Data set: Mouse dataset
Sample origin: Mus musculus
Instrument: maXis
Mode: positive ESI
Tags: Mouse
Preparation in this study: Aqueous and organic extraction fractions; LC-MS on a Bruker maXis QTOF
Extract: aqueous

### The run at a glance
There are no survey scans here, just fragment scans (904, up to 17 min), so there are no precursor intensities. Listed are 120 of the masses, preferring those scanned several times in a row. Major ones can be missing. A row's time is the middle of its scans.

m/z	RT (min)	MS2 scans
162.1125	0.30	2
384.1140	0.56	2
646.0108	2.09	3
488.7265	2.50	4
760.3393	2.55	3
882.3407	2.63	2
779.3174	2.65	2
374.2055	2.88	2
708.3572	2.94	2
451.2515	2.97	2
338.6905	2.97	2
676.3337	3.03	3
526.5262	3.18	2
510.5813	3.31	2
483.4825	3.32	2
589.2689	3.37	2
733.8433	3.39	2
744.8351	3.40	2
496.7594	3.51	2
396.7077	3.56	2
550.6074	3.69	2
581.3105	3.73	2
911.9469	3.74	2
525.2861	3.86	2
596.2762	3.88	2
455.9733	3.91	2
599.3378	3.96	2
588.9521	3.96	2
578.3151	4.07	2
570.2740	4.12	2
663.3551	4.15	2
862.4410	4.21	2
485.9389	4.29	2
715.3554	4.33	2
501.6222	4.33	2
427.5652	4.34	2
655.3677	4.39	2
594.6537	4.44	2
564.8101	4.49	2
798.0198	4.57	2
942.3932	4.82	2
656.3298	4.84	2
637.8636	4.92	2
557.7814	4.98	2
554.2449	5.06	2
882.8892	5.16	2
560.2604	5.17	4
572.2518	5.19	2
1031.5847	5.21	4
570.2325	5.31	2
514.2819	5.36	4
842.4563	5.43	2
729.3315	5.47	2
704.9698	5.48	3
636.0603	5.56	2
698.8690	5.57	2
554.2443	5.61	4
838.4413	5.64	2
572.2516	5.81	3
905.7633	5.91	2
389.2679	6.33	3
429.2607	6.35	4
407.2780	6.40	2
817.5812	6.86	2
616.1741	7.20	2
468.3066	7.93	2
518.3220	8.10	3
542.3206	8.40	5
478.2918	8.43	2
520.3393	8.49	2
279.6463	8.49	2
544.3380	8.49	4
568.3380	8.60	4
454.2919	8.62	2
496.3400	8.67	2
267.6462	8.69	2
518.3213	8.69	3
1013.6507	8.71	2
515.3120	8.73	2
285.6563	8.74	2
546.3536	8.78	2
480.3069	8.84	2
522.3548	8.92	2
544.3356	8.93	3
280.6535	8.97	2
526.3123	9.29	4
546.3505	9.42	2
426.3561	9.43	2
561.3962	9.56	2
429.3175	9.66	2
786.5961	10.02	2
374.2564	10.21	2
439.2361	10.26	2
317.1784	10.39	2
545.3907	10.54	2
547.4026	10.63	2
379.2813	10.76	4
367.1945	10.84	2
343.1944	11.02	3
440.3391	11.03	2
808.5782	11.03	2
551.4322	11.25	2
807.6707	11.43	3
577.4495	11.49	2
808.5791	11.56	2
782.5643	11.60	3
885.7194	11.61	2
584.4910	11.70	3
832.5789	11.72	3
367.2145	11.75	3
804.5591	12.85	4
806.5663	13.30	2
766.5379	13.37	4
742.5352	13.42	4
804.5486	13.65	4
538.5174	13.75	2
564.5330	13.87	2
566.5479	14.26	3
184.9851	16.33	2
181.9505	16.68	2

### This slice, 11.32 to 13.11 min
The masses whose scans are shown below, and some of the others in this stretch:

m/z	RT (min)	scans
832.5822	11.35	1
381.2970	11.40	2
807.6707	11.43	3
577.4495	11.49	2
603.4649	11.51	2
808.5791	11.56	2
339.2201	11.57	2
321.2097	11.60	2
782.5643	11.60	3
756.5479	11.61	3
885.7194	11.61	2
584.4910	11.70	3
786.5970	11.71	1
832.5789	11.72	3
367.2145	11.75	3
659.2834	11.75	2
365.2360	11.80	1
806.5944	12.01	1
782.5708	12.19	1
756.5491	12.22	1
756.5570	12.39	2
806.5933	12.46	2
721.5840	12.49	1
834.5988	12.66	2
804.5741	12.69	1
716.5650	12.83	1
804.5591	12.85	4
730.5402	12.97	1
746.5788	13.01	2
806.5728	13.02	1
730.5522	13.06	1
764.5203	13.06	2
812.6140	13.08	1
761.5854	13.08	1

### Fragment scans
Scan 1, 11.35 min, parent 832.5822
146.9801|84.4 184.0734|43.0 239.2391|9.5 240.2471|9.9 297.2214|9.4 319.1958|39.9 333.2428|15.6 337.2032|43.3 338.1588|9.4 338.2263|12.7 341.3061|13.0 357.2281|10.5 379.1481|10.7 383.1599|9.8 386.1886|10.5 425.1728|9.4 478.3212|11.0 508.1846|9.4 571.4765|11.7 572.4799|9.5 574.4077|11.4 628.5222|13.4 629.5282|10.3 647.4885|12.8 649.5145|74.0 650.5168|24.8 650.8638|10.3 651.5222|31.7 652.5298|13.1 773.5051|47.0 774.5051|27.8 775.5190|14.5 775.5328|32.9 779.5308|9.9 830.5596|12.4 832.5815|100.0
Ion C46H84NNaO8P+, likely [M+Na]+ of C46H84NO8P; structure open. Likely class: Glycerophospholipids.
Fragment ions: 146.9801: C2H5NaO4P+ | 297.2214: C21H29O+ | 333.2428: C21H33O3+ | 338.2263: C17H33NNaO4+ | 478.3212: C22H50NNaO6P+ | 571.4765: C32H69NaO4P+ | 773.5051: C43H75NaO8P+ (C3H9N lost) | 774.5051: C42H74NNaO8P+ (C4H10 lost) | 775.5190: C43H77NaO8P+ (C3H7N lost) | 832.5815: C46H84NNaO8P+ (precursor)

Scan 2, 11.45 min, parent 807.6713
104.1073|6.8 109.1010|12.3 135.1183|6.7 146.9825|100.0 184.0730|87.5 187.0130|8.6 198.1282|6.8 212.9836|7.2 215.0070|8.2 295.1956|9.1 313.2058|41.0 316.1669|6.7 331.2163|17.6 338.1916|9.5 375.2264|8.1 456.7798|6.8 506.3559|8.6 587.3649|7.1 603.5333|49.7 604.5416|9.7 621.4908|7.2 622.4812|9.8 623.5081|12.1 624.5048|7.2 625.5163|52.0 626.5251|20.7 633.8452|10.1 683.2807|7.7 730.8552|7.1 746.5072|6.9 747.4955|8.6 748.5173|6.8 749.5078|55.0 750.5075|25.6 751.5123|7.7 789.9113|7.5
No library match. No confident formula. Small ions: 109.1010 C8H13+, 104.1073 C5H14NO+.

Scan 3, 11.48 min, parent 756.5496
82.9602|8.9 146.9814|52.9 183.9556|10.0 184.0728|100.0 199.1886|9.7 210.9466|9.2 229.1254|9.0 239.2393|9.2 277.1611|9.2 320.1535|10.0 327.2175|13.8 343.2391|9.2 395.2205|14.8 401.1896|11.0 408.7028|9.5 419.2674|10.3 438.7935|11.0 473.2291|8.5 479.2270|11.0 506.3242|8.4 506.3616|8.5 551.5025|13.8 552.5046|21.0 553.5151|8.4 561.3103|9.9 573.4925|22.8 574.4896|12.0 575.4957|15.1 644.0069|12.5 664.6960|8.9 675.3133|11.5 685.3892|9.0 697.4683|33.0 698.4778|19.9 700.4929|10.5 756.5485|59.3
A weak lead: PC 34:3, C42H79NO8P, [M]+.
Fragment ions: 184.0728: C5H15NO4P+ | 419.2674: C24H37NO5+• | 473.2291: C23H38O8P+ | 506.3242: C25H49NO7P+ | 506.3616: C26H53NO6P+ | 551.5025: C35H67O4+ | 553.5151: C35H69O4+ | 574.4896: C33H69NO4P+ | 698.4778: C38H69NO8P+ (C4H10 lost) | 700.4929: C38H71NO8P+ (C4H8 lost) | 756.5485: C42H79NO8P+ (precursor)

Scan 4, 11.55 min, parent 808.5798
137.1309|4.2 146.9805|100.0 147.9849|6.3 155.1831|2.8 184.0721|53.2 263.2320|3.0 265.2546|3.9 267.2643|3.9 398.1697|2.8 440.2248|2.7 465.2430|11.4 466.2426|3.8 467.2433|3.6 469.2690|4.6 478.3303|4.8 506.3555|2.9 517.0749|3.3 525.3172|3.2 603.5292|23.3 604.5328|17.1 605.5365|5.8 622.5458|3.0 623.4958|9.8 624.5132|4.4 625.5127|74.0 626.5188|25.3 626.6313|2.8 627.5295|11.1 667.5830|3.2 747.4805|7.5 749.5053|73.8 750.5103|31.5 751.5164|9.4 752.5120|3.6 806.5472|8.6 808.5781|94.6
The ion is C44H84NNaO8P+. Likely class: Glycerophospholipids.
Fragment ions: 137.1309: C10H17+ | 146.9805: C2H5NaO4P+ | 478.3303: C24H49NO6P+ | 749.5053: C41H75NaO8P+ (C3H9N lost) | 808.5781: C44H84NNaO8P+ (precursor)

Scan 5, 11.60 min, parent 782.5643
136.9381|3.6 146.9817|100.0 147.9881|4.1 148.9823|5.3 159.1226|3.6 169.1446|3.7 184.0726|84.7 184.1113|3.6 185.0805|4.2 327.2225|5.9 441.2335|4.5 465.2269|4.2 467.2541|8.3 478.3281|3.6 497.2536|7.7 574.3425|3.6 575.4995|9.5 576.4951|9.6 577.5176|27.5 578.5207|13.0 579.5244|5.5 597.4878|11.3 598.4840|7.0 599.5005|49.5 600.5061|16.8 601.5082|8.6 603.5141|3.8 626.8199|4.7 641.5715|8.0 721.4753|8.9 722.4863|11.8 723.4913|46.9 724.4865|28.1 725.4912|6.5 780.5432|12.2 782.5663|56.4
Likely the lipid PC 34:1 (C42H82NO8P, [M+Na]+).
Fragment ions: 146.9817: C2H5NaO4P+ | 185.0805: C9H13O4+ | 441.2335: C21H39NaO6P+ | 467.2541: C23H41NaO6P+ | 597.4878: C39H65O4+ | 723.4913: C39H73NaO8P+ (C3H9N lost) | 724.4865: C38H72NNaO8P+ (C4H10 lost) | 782.5663: C42H82NNaO8P+ (precursor)

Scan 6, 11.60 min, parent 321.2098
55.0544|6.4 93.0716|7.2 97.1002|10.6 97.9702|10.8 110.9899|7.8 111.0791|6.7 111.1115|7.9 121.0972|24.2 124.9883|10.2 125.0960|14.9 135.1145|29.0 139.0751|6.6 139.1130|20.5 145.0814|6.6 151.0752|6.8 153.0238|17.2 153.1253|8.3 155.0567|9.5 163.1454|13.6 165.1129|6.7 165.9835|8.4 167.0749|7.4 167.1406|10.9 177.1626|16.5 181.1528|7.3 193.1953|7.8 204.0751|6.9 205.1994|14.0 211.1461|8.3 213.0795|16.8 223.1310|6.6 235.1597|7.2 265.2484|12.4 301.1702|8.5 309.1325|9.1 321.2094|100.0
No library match. No confident formula. Small ions: 97.1002 C7H13+, 55.0544 C4H7+.

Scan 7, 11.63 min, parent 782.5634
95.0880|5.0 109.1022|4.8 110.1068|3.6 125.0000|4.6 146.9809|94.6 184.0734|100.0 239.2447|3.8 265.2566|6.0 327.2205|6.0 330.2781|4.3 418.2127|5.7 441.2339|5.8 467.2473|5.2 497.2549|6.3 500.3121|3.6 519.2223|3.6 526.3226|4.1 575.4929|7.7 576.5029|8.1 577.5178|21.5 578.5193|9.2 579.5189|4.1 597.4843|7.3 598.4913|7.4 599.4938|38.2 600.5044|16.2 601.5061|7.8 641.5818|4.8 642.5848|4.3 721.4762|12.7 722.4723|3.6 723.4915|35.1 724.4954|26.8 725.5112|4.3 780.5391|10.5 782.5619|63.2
The ion is C42H82NNaO8P+. Likely class: Glycerophospholipids.
Fragment ions: 146.9809: C2H5NaO4P+ | 330.2781: C22H36NO+ | 441.2339: C21H39NaO6P+ | 526.3226: C26H50NNaO6P+ | 641.5818: C41H78NaO3+ | 723.4915: C39H73NaO8P+ (C3H9N lost) | 725.5112: C39H75NaO8P+ (C3H7N lost) | 782.5619: C42H82NNaO8P+ (precursor)

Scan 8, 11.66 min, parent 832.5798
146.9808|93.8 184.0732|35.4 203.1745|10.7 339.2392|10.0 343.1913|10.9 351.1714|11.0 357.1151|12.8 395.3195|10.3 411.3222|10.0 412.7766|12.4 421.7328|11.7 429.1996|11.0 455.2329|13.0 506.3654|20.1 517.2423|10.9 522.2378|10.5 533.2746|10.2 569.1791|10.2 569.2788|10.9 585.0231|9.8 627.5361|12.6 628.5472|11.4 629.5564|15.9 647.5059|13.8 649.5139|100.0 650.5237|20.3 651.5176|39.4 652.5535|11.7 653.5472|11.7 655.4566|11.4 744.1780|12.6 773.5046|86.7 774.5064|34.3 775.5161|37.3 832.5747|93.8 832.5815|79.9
Ion C46H84NNaO8P+, likely [M+Na]+ of C46H84NO8P; structure open. Likely class: Glycerophospholipids.
Fragment ions: 146.9808: C2H5NaO4P+ | 395.3195: C27H41NO+• | 773.5046: C43H75NaO8P+ (C3H9N lost) | 775.5161: C43H77NaO8P+ (C3H7N lost) | 832.5747: C46H84NNaO8P+ (precursor) | 832.5815: C46H84NNaO8P+ (precursor)

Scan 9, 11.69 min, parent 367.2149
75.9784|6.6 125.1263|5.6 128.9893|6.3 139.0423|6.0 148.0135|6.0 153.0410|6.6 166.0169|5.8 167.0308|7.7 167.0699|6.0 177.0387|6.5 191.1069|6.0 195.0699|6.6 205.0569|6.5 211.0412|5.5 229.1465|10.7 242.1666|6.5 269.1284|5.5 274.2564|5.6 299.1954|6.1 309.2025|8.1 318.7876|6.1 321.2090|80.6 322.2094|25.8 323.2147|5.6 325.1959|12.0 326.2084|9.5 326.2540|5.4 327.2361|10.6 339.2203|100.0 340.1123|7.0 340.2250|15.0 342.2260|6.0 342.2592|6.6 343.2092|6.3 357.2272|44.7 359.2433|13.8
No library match. No confident formula. Losses from the precursor: CO to 339.2203, CH2O2 to 321.2090.

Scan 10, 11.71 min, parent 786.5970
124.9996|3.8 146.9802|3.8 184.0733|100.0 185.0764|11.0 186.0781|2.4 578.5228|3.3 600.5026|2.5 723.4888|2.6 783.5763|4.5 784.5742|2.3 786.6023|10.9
The ion is C44H85NO8P+. Likely class: Glycerophospholipids.
Fragment ions: 184.0733: C5H15NO4P+ | 786.6023: C44H85NO8P+ (precursor)

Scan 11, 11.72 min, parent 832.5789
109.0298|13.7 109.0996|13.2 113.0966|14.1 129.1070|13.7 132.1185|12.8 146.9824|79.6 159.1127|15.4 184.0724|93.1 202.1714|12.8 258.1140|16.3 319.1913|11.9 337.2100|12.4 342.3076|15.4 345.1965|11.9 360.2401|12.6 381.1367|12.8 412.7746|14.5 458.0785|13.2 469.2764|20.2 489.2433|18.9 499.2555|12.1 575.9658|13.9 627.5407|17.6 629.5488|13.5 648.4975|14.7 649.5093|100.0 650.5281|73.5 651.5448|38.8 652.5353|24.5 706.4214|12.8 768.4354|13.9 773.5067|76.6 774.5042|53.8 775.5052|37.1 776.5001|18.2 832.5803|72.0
Best ion formula, uncertain: C46H84NNaO8P+. Likely class: Glycerophospholipids.
Fragment ions: 113.0966: C7H13O+ | 773.5067: C43H75NaO8P+ (C3H9N lost) | 774.5042: C42H74NNaO8P+ (C4H10 lost) | 775.5052: C42H75NNaO8P+• | 832.5803: C46H84NNaO8P+ (precursor)

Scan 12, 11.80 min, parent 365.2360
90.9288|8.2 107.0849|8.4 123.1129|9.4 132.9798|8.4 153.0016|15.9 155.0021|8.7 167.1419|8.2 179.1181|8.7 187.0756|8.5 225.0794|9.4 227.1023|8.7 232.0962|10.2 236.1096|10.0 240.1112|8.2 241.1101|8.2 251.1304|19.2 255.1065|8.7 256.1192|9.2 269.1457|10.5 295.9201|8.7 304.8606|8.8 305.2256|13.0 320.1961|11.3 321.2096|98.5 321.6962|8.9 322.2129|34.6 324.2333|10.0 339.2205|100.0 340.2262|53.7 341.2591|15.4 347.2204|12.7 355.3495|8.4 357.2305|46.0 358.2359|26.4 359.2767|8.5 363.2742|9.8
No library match. No confident formula. Small ions: 107.0849 C8H11+.

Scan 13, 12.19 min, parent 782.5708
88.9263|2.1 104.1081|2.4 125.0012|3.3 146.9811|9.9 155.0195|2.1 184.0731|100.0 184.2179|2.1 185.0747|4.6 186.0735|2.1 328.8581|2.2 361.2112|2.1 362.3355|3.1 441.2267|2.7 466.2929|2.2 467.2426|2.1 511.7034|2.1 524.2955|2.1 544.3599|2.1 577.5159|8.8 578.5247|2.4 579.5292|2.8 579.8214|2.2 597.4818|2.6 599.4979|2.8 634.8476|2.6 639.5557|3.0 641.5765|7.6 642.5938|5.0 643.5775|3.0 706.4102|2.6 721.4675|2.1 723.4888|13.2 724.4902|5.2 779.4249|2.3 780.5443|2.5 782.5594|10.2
The ion is C42H82NNaO8P+.
Fragment ions: 146.9811: C2H5NaO4P+ | 642.5938: C39H81NO3P+ | 723.4888: C39H73NaO8P+ (C3H9N lost) | 782.5594: C42H82NNaO8P+ (precursor)

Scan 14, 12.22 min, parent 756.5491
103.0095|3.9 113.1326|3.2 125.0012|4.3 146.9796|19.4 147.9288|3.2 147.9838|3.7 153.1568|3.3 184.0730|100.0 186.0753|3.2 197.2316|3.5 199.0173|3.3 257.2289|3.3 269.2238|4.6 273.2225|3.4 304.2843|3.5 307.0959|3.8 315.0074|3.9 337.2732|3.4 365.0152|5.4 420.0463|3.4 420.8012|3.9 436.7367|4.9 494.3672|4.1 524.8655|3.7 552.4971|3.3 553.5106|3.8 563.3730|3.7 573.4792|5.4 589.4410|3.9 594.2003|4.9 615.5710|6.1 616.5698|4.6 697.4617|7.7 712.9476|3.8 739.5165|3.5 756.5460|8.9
Ion C42H79NO8P+, likely [M+H]+ of C42H78NO8P; structure open.
Fragment ions: 184.0730: C5H15NO4P+ | 269.2238: C20H29+ | 615.5710: C41H75O3+ | 756.5460: C42H79NO8P+ (precursor)

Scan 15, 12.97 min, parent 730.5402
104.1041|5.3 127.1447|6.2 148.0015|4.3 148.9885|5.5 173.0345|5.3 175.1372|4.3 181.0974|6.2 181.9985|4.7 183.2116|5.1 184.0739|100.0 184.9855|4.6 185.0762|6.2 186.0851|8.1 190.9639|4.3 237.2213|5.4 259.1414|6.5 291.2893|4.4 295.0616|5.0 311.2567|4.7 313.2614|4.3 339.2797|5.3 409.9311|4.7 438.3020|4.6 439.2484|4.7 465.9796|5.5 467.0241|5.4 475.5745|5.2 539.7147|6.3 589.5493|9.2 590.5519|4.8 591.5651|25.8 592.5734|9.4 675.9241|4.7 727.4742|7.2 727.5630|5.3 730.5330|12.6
Lipid: PC 32:2 (C40H76NO8P, [M+H]+). Sum composition; the individual chains are not resolved.
Fragment ions: 173.0345: C7H10O3P+ | 181.0974: C7H18O3P+ | 181.9985: C7H5NO3P+ | 237.2213: C16H29O+ | 311.2567: C19H35O3+ | 730.5330: C40H77NO8P+ (precursor)

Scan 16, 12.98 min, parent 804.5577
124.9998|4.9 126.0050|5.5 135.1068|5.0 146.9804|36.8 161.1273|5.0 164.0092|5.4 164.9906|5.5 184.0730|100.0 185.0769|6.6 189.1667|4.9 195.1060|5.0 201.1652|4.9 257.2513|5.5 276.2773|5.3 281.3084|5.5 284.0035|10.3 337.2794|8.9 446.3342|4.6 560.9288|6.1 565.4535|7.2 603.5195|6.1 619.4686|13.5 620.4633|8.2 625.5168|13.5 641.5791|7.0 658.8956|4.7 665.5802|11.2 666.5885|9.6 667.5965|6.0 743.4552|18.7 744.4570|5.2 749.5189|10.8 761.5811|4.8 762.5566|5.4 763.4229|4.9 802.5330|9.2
A weak lead: PC 38:7, C46H78NO8P, [M+H]+. This scan alone may not settle the call.
Fragment ions: 124.9998: C2H6O4P+ | 164.0092: C4H7NO4P+ | 184.0730: C5H15NO4P+ | 446.3342: C24H49NO4P+ | 667.5965: C45H79O3+

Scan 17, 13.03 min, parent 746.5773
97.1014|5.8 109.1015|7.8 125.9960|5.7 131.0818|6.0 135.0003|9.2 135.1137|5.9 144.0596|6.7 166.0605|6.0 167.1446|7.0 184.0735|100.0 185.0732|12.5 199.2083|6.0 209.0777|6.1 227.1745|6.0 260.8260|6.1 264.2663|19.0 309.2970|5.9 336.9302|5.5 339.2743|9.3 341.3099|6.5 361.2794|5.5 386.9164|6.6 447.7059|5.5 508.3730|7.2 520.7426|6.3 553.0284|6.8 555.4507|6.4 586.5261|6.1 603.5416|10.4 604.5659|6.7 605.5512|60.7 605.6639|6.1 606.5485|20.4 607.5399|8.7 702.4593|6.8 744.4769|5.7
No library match. No confident formula. Small ions: 109.1015 C8H13+, 97.1014 C7H13+.

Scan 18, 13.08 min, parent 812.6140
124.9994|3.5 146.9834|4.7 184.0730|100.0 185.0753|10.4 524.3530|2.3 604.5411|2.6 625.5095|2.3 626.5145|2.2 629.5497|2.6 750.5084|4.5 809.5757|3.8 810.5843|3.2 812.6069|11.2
Ion C46H87NO8P+, likely [M+H]+ of C46H86NO8P; structure open. Likely class: Glycerophospholipids.
Fragment ions: 146.9834: C4H4O4P+ | 184.0730: C5H15NO4P+ | 812.6069: C46H87NO8P+ (precursor)

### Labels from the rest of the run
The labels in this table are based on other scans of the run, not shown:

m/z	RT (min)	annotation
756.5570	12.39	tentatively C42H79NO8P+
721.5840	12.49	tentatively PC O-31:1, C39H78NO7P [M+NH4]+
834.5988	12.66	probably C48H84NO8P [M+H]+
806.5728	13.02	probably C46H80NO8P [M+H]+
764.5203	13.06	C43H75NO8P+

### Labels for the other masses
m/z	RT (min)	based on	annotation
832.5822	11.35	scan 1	probably C46H84NO8P [M+Na]+
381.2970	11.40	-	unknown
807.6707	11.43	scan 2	unknown
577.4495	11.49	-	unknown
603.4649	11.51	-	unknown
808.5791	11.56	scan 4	C44H84NNaO8P+
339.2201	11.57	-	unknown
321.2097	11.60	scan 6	unknown
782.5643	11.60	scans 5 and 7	likely PC 34:1, C42H82NO8P [M+Na]+
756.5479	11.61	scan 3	tentatively PC 34:3, C42H79NO8P [M]+
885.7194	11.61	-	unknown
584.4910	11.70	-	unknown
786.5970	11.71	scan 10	C44H85NO8P+
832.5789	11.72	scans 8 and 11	probably C46H84NO8P [M+Na]+
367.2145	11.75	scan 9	unknown
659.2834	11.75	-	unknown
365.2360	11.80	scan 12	unknown
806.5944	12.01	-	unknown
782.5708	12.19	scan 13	C42H82NNaO8P+
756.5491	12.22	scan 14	probably C42H78NO8P [M+H]+
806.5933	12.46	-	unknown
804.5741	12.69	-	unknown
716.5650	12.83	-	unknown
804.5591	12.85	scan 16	tentatively PC 38:7, C46H78NO8P [M+H]+
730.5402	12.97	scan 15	PC 32:2, C40H76NO8P [M+H]+
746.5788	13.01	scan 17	unknown
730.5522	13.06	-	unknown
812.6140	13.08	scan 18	probably C46H86NO8P [M+H]+
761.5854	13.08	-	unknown